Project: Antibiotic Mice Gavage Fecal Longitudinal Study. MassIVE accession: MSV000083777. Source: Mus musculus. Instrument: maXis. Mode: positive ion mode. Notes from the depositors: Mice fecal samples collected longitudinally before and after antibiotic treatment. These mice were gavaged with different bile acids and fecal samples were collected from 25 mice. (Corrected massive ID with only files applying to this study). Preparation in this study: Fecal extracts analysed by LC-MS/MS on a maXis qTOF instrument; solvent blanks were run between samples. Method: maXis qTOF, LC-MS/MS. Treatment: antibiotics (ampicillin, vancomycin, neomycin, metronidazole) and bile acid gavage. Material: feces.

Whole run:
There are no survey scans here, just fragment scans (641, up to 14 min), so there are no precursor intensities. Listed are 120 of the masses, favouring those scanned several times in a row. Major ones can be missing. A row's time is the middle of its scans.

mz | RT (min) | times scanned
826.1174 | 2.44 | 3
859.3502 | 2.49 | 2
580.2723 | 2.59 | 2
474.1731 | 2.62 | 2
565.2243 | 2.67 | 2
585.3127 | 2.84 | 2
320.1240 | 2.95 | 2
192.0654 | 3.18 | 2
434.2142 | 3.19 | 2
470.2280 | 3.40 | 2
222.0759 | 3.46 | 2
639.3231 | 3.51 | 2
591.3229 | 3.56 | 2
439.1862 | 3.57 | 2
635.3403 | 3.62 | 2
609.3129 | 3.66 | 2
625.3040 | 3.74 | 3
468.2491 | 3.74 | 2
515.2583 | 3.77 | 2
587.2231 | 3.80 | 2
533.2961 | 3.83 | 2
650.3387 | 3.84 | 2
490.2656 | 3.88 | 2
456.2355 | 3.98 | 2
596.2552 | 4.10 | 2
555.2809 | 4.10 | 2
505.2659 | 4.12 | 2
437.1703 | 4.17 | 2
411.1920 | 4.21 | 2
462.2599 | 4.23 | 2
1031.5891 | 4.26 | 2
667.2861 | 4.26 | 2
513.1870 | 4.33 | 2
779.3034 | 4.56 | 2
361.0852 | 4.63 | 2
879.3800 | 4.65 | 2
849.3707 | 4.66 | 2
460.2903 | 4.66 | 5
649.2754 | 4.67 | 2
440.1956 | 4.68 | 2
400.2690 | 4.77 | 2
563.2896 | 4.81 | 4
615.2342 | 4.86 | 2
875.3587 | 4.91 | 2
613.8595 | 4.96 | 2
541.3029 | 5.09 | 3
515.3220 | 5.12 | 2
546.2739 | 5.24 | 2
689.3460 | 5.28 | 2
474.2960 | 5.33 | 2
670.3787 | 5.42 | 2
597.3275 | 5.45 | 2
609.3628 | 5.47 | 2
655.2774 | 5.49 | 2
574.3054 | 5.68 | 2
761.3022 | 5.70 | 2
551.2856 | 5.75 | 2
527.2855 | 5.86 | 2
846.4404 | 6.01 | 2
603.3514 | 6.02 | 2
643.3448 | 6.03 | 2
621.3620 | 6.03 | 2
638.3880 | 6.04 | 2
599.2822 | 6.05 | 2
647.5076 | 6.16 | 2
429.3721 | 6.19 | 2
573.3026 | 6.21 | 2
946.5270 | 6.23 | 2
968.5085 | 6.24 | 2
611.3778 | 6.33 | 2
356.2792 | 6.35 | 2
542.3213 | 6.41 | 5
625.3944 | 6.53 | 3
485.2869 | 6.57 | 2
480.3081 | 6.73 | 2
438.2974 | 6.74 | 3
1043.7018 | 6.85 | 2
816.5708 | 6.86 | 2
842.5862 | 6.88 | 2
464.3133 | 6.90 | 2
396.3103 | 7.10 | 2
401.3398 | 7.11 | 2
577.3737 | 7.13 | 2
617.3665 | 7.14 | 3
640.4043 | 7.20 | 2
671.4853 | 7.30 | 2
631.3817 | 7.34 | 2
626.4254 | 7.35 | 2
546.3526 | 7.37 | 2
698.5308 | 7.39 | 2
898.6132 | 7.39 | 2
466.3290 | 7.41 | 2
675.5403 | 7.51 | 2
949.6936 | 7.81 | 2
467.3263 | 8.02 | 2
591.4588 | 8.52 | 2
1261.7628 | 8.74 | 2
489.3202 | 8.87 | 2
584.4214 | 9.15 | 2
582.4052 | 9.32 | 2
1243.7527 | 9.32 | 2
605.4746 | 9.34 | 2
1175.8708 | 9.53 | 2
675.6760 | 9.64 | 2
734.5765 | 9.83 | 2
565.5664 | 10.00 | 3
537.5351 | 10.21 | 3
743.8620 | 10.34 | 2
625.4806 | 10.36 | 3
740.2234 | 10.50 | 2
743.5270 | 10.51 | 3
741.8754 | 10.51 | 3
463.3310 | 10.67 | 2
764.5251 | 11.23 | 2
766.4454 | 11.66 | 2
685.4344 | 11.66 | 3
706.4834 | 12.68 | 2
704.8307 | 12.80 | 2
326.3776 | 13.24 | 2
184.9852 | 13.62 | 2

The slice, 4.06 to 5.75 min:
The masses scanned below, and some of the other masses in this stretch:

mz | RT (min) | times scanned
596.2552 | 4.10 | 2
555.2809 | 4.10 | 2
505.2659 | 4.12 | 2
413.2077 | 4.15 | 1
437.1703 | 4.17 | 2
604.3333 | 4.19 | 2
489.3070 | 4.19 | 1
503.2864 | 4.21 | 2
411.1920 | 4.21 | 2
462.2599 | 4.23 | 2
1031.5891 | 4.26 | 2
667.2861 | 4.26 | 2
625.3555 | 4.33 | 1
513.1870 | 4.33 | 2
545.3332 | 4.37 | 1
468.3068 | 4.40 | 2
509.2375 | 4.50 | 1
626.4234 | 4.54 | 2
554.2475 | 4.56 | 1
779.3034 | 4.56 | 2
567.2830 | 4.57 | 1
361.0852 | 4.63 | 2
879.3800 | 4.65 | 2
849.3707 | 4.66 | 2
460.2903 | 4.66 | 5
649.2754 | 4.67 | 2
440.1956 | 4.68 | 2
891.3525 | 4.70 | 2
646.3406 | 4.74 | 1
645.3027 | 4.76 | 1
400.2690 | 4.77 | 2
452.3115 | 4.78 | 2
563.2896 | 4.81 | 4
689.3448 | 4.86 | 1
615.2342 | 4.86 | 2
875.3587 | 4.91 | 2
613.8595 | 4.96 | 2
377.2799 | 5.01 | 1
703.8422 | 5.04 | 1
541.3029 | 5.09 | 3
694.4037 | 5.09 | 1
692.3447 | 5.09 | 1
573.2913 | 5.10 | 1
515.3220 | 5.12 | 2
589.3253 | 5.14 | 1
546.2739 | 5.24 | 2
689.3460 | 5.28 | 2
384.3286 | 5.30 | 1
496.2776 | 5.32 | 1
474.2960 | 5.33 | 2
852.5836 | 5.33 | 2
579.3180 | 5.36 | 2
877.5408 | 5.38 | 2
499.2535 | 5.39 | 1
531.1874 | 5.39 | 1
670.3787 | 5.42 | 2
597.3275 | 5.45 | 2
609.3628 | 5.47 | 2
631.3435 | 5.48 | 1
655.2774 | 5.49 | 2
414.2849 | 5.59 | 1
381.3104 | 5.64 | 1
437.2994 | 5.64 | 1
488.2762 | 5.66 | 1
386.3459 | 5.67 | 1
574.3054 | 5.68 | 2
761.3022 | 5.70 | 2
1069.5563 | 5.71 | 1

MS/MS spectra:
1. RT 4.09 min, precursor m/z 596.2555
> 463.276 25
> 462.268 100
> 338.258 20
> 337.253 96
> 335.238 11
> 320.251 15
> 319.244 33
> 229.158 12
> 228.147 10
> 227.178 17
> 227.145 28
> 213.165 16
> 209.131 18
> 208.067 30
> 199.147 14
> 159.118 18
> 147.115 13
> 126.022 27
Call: Tentatively 3-Sulfocholyltaurine, CC(CCC(=O)NCCS(=O)(=O)O)C1CCC2C3C(O)CC4CC(OS(=O)(=O)O)CCC4(C)C3CC(O)C12C or a related isomer (C26H45NO10S2, [M+H]+). (p = 0.52). Class: Steroids and steroid derivatives.
Candidates for C26H45NO10S2 [M+H]+, with the chance of each: 0.40 3-Sulfocholyltaurine, CC(CCC(=O)NCCS(=O)(=O)O)C1CCC2C3C(O)CC4CC(OS(=O)(=O)O)CCC4(C)C3CC(O)C12C; 0.13 CC(CCC(=O)NCCS(=O)(=O)O)C1CCC2C3C(OS(=O)(=O)O)CC4CC(O)CCC4(C)C3CC(O)C12C; 0.06 CC(CCC(=O)NCCS(=O)(=O)O)C1CCC2C3C(OS(=O)(=O)O)C(O)C4CC(O)CCC4(C)C3CCC12C; 0.41 none of these
Assigned peaks: 126.022 C2H8NO3S+; 199.147 C15H19+; 213.165 C16H21+; 229.158 C16H21O+; 319.244 C21H35S+; 337.253 C24H33O+; 462.268 C22H40NO9+

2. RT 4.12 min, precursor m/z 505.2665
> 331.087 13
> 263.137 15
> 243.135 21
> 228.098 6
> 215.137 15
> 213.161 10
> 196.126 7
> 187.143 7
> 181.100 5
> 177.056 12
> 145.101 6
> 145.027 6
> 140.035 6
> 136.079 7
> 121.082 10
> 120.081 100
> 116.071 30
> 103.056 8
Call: Ion C25H37N4O7+, likely [M+H]+ of C25H36N4O7; structure open. This scan alone may not settle the call. (p = 0.72).
Assigned peaks: 116.071 C5H10NO2+; 120.081 C8H10N+; 140.035 C6H6NO3+; 145.101 C11H13+; 181.100 C14H13+; 187.143 C9H19N2O2+; 228.098 C9H14N3O4+

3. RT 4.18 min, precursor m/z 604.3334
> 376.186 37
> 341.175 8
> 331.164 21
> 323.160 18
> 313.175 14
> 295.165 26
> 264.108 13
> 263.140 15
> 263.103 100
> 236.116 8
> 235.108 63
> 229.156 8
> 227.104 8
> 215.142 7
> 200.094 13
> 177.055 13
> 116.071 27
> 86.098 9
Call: Ion C30H46N5O8+, likely [M+H]+ of C30H45N5O8; structure open. (p = 0.79).
Assigned peaks: 116.071 C5H10NO2+; 177.055 C10H9O3+; 200.094 C10H10N5+; 215.142 C15H19O+; 235.108 C12H15N2O3+; 263.103 C13H15N2O4+; 295.165 C15H23N2O4+; 323.160 C16H23N2O5+; 331.164 C16H21N5O3+•; 341.175 C21H25O4+; 376.186 C19H26N3O5+

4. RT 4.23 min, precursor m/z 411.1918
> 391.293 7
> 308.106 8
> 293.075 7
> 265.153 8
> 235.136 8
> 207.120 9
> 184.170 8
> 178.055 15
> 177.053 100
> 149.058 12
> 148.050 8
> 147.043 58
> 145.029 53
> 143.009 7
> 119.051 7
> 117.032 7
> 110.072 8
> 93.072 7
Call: Ion formula C23H27N2O5+; adduct and structure open. This scan alone may not settle the call. Much of the strong signal is not assigned to this ion.

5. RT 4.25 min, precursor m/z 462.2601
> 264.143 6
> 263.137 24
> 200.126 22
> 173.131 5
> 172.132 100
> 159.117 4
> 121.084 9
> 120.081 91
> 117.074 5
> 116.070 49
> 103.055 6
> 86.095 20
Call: Ion formula probably C24H36N3O6+.

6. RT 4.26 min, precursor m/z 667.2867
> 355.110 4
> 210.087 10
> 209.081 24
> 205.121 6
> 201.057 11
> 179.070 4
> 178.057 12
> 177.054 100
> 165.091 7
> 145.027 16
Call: Ion formula probably C35H43N2O11+. (p = 0.75).
Assigned peaks: 165.091 C10H13O2+; 177.054 C10H9O3+; 209.081 C11H13O4+

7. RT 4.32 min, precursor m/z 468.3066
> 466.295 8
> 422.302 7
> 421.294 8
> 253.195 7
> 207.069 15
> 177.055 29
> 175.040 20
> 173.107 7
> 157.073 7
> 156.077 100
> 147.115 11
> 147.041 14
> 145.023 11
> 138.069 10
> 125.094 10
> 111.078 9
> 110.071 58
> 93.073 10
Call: Ion formula probably C24H42N3O6+. (p = 0.80). Class: Carboxylic acids and derivatives.
Assigned peaks: 110.071 C5H8N3+; 156.077 C6H10N3O2+; 173.107 C11H13N2+; 177.055 C10H9O3+; 253.195 C19H25+; 422.302 C23H40N3O4+

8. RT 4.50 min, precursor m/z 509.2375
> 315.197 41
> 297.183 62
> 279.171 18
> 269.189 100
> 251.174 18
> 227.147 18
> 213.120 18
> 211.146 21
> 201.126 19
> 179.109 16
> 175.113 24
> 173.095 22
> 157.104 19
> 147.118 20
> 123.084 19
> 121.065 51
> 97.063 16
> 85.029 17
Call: Ion formula probably C26H37O10+. This scan alone may not settle the call.

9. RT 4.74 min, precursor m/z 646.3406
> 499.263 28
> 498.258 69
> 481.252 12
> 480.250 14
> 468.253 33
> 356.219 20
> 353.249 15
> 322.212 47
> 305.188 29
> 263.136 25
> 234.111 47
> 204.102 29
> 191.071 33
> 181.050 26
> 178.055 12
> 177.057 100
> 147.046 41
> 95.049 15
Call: Fragments with one fitting formula: 95.049 C6H7O+. Formula: undetermined. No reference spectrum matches.

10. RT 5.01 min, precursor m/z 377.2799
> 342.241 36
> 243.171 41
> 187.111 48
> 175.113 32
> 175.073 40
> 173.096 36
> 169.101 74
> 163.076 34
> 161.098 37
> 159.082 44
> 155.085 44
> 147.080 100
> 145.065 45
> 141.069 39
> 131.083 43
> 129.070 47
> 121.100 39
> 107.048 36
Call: Fragments with one fitting formula: 169.101 C13H13+, 129.070 C10H9+. Formula: undetermined. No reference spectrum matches.

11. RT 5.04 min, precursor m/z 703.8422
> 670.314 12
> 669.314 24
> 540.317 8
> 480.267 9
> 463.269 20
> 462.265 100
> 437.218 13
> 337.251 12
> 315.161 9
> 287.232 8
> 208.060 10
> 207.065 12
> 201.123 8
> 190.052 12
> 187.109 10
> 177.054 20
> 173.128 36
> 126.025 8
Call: Fragments with one fitting formula: 173.128 C8H17N2O2+. Formula: undetermined. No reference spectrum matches.

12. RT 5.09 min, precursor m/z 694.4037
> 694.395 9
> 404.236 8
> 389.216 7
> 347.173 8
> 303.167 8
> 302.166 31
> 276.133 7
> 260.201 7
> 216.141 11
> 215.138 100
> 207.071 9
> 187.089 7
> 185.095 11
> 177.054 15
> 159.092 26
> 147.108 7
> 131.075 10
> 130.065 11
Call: Fragments with one fitting formula: 159.092 C10H11N2+, 130.065 C9H8N+. Formula: undetermined. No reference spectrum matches.

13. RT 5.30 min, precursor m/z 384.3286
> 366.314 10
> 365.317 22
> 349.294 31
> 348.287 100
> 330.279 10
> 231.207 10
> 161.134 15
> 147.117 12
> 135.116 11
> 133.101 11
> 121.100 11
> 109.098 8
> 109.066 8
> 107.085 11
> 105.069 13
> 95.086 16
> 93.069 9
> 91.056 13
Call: Fragments with one fitting formula: 147.117 C11H15+, 135.116 C10H15+, 133.101 C10H13+, 107.085 C8H11+, 105.069 C8H9+, 95.086 C7H11+. Formula: undetermined. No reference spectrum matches.

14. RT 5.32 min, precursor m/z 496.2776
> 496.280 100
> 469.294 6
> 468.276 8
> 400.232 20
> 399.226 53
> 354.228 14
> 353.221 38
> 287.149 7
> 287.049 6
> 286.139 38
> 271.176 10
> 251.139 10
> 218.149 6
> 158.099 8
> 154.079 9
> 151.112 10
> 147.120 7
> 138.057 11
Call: Ion formula probably C26H39N3NaO5+. Another ion of the same compound would help confirm this. (p = 0.75).
Assigned peaks: 151.112 C10H15O+; 218.149 C9H20N3O3+; 251.139 C13H19N2O3+; 286.139 C12H20N3O5+; 287.149 C15H22NNaO3+•; 353.221 C22H29N2O2+; 354.228 C19H32NO5+; 496.280 precursor

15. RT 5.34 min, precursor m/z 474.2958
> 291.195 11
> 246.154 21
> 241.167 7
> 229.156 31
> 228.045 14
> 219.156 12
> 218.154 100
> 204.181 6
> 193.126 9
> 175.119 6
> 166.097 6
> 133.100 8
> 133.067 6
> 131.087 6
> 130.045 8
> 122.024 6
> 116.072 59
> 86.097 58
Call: Ion formula probably C26H40N3O5+. (p = 0.55).
Assigned peaks: 86.097 C5H12N+; 122.024 C6H4NO2+; 133.100 C10H13+; 166.097 C8H12N3O+; 218.154 C14H20NO+; 291.195 C18H27O3+

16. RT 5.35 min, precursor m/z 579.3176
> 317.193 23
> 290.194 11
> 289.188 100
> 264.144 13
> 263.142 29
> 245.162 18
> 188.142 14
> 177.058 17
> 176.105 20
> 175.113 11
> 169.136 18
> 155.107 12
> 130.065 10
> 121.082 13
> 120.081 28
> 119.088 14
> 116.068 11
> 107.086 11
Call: Ion C32H43N4O6+, likely [M+H]+ of C32H42N4O6; structure open. This scan alone may not settle the call. (p = 0.77).
Assigned peaks: 107.086 C8H11+; 120.081 C8H10N+; 130.065 C9H8N+; 155.107 C9H15O2+; 176.105 C9H12N4+•; 177.058 C13H7N+•; 188.142 C13H18N+; 263.142 C19H19O+

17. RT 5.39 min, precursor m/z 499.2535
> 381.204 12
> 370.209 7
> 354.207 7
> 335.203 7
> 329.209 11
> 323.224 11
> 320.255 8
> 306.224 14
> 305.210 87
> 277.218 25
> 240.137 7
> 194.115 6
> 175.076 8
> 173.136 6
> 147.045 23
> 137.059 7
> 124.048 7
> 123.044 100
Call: Ion formula probably C25H39O10+. Another ion of the same compound would help confirm this. (p = 0.54).
Assigned peaks: 123.044 C7H7O2+; 137.059 C8H9O2+; 147.045 C9H7O2+; 175.076 C11H11O2+; 305.210 C19H29O3+; 381.204 C24H29O4+

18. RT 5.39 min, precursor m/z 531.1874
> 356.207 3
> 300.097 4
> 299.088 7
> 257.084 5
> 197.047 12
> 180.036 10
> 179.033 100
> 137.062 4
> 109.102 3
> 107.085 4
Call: Ion formula C27H31O11+; adduct and structure open. This scan alone may not settle the call.

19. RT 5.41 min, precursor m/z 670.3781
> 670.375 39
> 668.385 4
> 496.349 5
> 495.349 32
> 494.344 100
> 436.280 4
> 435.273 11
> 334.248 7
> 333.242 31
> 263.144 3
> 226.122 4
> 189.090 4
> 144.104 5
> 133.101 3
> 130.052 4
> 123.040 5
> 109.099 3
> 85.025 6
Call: Ion formula probably C34H56NO12+. (p = 0.90).
Assigned peaks: 189.090 C12H13O2+; 226.122 C15H16NO+; 333.242 C21H33O3+; 435.273 C25H39O6+; 670.375 precursor

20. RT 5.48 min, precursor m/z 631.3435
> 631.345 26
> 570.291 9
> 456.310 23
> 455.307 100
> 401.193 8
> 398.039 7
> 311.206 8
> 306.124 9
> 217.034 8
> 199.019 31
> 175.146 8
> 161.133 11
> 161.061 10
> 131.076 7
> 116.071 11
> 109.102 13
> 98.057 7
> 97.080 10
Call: Ion formula probably C33H52NaO10+. This scan alone may not settle the call. Much of the strong signal is not assigned to this ion.

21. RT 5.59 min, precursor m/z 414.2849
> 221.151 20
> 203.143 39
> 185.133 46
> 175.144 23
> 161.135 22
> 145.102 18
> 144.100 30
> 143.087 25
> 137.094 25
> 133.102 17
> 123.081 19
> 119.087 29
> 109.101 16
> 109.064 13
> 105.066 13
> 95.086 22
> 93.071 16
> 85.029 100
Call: Fragments with one fitting formula: 145.102 C11H13+, 109.101 C8H13+, 105.066 C3H9N2O2+, 95.086 C7H11+. Formula: undetermined. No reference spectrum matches.

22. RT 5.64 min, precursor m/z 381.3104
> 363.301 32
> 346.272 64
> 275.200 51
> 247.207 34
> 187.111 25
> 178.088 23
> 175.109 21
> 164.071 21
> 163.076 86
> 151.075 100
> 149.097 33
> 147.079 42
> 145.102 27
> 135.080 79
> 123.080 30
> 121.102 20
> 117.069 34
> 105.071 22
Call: Ion formula probably C22H41N2O3+. (p = 0.55).
Assigned peaks: 105.071 C8H9+; 121.102 C9H13+; 123.080 C8H11O+; 135.080 C9H11O+; 145.102 C11H13+; 149.097 C10H13O+; 151.075 C9H11O2+; 163.076 C10H11O2+; 164.071 C9H10NO2+; 187.111 C13H15O+; 363.301 C22H39N2O2+

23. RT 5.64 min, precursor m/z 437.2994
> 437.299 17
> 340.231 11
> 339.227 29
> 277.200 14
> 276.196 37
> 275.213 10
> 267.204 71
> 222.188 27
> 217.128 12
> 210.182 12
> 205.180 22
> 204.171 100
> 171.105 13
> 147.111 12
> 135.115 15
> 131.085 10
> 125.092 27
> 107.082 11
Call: Ion formula probably C24H41N2O5+. This scan alone may not settle the call. (p = 0.87).
Assigned peaks: 107.082 C3H11N2O2+; 131.085 C10H11+; 171.105 C12H13N+•; 205.180 C11H25O3+; 276.196 C17H26NO2+; 339.227 C18H31N2O4+; 437.299 precursor

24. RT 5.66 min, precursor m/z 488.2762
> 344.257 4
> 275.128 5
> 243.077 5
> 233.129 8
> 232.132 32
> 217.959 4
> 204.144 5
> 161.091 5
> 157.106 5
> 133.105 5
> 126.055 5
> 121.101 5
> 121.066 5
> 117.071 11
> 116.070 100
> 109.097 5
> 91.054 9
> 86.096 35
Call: Ion formula probably C26H38N3O6+. This scan alone may not settle the call. (p = 0.76).
Assigned peaks: 86.096 C5H12N+; 91.054 C7H7+; 116.070 C5H10NO2+; 121.066 C8H9O+; 121.101 C9H13+; 126.055 C6H8NO2+; 161.091 C6H13N2O3+; 275.128 C16H19O4+

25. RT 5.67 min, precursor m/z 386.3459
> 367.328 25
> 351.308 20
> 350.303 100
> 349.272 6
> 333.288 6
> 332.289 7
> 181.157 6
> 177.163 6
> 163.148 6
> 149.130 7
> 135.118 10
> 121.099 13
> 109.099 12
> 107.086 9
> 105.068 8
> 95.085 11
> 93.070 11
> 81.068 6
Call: Fragments with one fitting formula: 163.148 C12H19+, 107.086 C8H11+, 95.085 C7H11+, 93.070 C7H9+. Formula: undetermined. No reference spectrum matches.

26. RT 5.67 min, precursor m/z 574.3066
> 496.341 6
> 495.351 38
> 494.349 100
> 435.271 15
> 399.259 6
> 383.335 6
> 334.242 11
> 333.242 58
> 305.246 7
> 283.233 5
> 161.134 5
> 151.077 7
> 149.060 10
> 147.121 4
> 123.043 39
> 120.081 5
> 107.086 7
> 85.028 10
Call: Ion C28H48NO9S+, likely [M+H]+ of C28H47NO9S; structure open. (p = 0.88).
Candidates for C28H47NO9S [M+H]+, with the chance of each: 0.21 C[N+](C)(C)CC(CC(=O)[O-])OC(=O)CCCCCCCCCCCCCCc1cc(O)cc(OS(=O)(=O)O)c1 (in silico); 0.79 none of these
Assigned peaks: 85.028 C4H5O2+; 107.086 C8H11+; 120.081 C8H10N+; 147.121 C8H19S+; 149.060 C9H9O2+; 305.246 C20H33O2+; 333.242 C21H33O3+; 399.259 C18H39O9+; 494.349 C28H48NO6+

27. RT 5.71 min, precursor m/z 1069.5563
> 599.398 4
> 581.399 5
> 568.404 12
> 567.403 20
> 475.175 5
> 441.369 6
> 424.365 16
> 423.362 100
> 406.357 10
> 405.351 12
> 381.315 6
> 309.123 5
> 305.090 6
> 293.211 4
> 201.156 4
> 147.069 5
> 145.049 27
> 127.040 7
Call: Tentatively Soyasaponin bg, CC1=C(O)C(=O)CC(OC2CC(C)(C)CC3C4=CCC5C6(C)CCC(OC7OC(C(=O)O)C(O)C(O)C7OC7OC(CO)C(O)C(O)C7OC7OC(C)C(O)C(O)C7O)C(C)(CO)C6CCC5(C)C4(C)CCC23C)O1 or a related isomer (C54H84O21, [M+H]+). (p = 0.68).
Assigned peaks: 145.049 C6H9O4+; 381.315 C27H41O+; 405.351 C30H45+; 423.362 C30H47O+; 475.175 C28H27O7+; 599.398 C29H59O12+

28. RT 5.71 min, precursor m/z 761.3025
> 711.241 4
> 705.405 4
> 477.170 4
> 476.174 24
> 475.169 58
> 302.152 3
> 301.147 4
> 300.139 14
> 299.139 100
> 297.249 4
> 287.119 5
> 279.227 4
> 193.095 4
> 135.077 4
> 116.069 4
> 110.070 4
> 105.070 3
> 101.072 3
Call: Tentatively Bilirubin glucuronide, C=CC1=C(C)C(=Cc2[nH]c(Cc3[nH]c(C=C4NC(=O)C(C)=C4C=C)c(C)c3CCC(=O)O)c(CCC(=O)OC3OC(C(=O)O)C(O)C(O)C3O)c2C)NC1=O or a related isomer (C39H44N4O12, [M+H]+). (p = 0.52). Class: Tetrapyrroles and derivatives.
Candidates for C39H44N4O12 [M+H]+, with the chance of each: 0.23 Bilirubin glucuronide, C=CC1=C(C)C(=Cc2[nH]c(Cc3[nH]c(C=C4NC(=O)C(C)=C4C=C)c(C)c3CCC(=O)O)c(CCC(=O)OC3OC(C(=O)O)C(O)C(O)C3O)c2C)NC1=O; 0.21 mono(glucosyluronic acid)bilirubin, C=CC1=C(C)C(=Cc2[nH]c(Cc3[nH]c(C=C4NC(=O)C(C)=C4C=C)c(C)c3CCC(=O)OC3OC(C(=O)O)C(O)C(O)C3O)c(CCC(=O)O)c2C)NC1=O; 0.03 C=CC1=C(C)C(=Cc2[nH]c(Cc3[nH]c(C=C4NC(=O)C(C)=C4C=C)c(C)c3CCC(=O)O)c(CCC(=O)OC3C(O)C(O)OC(C(=O)O)C3O)c2C)NC1=O; 0.03 C=CC1=C(C)C(=Cc2[nH]c(Cc3[nH]c(C=C4NC(=O)C(C)=C4C=C)c(C)c3CCC(=O)O)c(CCC(=O)OC3C(O)OC(C(=O)O)C(O)C3O)c2C)NC1=O; 0.50 none of these
Assigned peaks: 287.119 C7H19N4O8+; 299.139 C17H19N2O3+; 300.139 C9H22N3O8+; 475.169 C20H29NO12+•

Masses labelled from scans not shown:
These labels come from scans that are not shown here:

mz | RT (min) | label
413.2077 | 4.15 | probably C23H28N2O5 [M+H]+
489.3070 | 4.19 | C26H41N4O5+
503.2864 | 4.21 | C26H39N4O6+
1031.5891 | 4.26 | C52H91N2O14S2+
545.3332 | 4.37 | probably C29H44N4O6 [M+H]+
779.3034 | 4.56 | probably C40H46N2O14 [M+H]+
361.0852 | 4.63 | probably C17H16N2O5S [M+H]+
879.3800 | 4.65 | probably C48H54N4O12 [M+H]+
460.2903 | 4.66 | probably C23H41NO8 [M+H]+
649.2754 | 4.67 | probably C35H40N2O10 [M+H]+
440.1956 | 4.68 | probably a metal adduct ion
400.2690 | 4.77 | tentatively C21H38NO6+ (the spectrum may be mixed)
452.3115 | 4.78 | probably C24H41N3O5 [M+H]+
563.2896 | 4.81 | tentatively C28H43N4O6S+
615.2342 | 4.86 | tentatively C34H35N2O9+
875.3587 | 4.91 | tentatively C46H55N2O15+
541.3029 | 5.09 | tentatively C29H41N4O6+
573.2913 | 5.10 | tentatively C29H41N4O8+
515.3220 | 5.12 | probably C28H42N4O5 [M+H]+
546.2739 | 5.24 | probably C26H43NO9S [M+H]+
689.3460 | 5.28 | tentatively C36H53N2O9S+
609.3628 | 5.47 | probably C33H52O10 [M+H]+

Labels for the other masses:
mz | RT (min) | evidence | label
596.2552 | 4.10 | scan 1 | tentatively 3-Sulfocholyltaurine or an isomer, C26H45NO10S2 [M+H]+
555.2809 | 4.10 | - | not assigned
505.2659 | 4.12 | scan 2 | probably C25H36N4O7 [M+H]+
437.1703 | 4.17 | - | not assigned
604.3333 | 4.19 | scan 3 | probably C30H45N5O8 [M+H]+
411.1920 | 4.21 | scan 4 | probably C23H27N2O5+ (the spectrum may be mixed)
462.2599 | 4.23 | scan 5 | tentatively C24H36N3O6+
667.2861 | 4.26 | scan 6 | tentatively C35H43N2O11+
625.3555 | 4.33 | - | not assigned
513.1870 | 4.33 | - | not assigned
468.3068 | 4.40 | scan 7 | tentatively C24H42N3O6+
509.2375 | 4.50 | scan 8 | tentatively C26H37O10+
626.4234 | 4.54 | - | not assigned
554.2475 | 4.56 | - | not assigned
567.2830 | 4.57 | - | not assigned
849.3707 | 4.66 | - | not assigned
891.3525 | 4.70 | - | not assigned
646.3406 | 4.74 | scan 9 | not assigned
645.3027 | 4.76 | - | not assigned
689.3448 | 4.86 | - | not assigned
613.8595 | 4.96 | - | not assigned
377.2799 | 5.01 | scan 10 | not assigned
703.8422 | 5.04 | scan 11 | not assigned
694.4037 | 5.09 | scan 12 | not assigned
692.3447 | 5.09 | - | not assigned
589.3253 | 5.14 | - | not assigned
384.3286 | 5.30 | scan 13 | not assigned
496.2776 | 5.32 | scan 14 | tentatively C26H39N3NaO5+
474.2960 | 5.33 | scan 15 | tentatively C26H40N3O5+
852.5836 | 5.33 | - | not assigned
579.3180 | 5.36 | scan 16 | probably C32H42N4O6 [M+H]+
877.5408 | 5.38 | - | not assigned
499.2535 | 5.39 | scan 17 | tentatively C25H39O10+
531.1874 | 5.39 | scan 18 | probably C27H31O11+
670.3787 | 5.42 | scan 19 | tentatively C34H56NO12+
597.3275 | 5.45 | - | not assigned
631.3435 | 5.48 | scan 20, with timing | probably [M+Na]+ of the molecule that gives 609.3628 (C33H52O10)
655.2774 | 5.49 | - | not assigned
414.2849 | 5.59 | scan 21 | not assigned
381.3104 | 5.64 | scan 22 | tentatively C22H41N2O3+
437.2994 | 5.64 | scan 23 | tentatively C24H41N2O5+
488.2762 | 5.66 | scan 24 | tentatively C26H38N3O6+
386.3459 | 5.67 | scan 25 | not assigned
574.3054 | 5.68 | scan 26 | probably C28H47NO9S [M+H]+
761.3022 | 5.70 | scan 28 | tentatively Bilirubin glucuronide or an isomer, C39H44N4O12 [M+H]+
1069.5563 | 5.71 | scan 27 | tentatively Soyasaponin bg or an isomer, C54H84O21 [M+H]+

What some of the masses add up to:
- At 5.47 min, 2 masses probably come from one molecule, C33H52O10: 609.3628 [M+H]+ and 631.3435 [M+Na]+.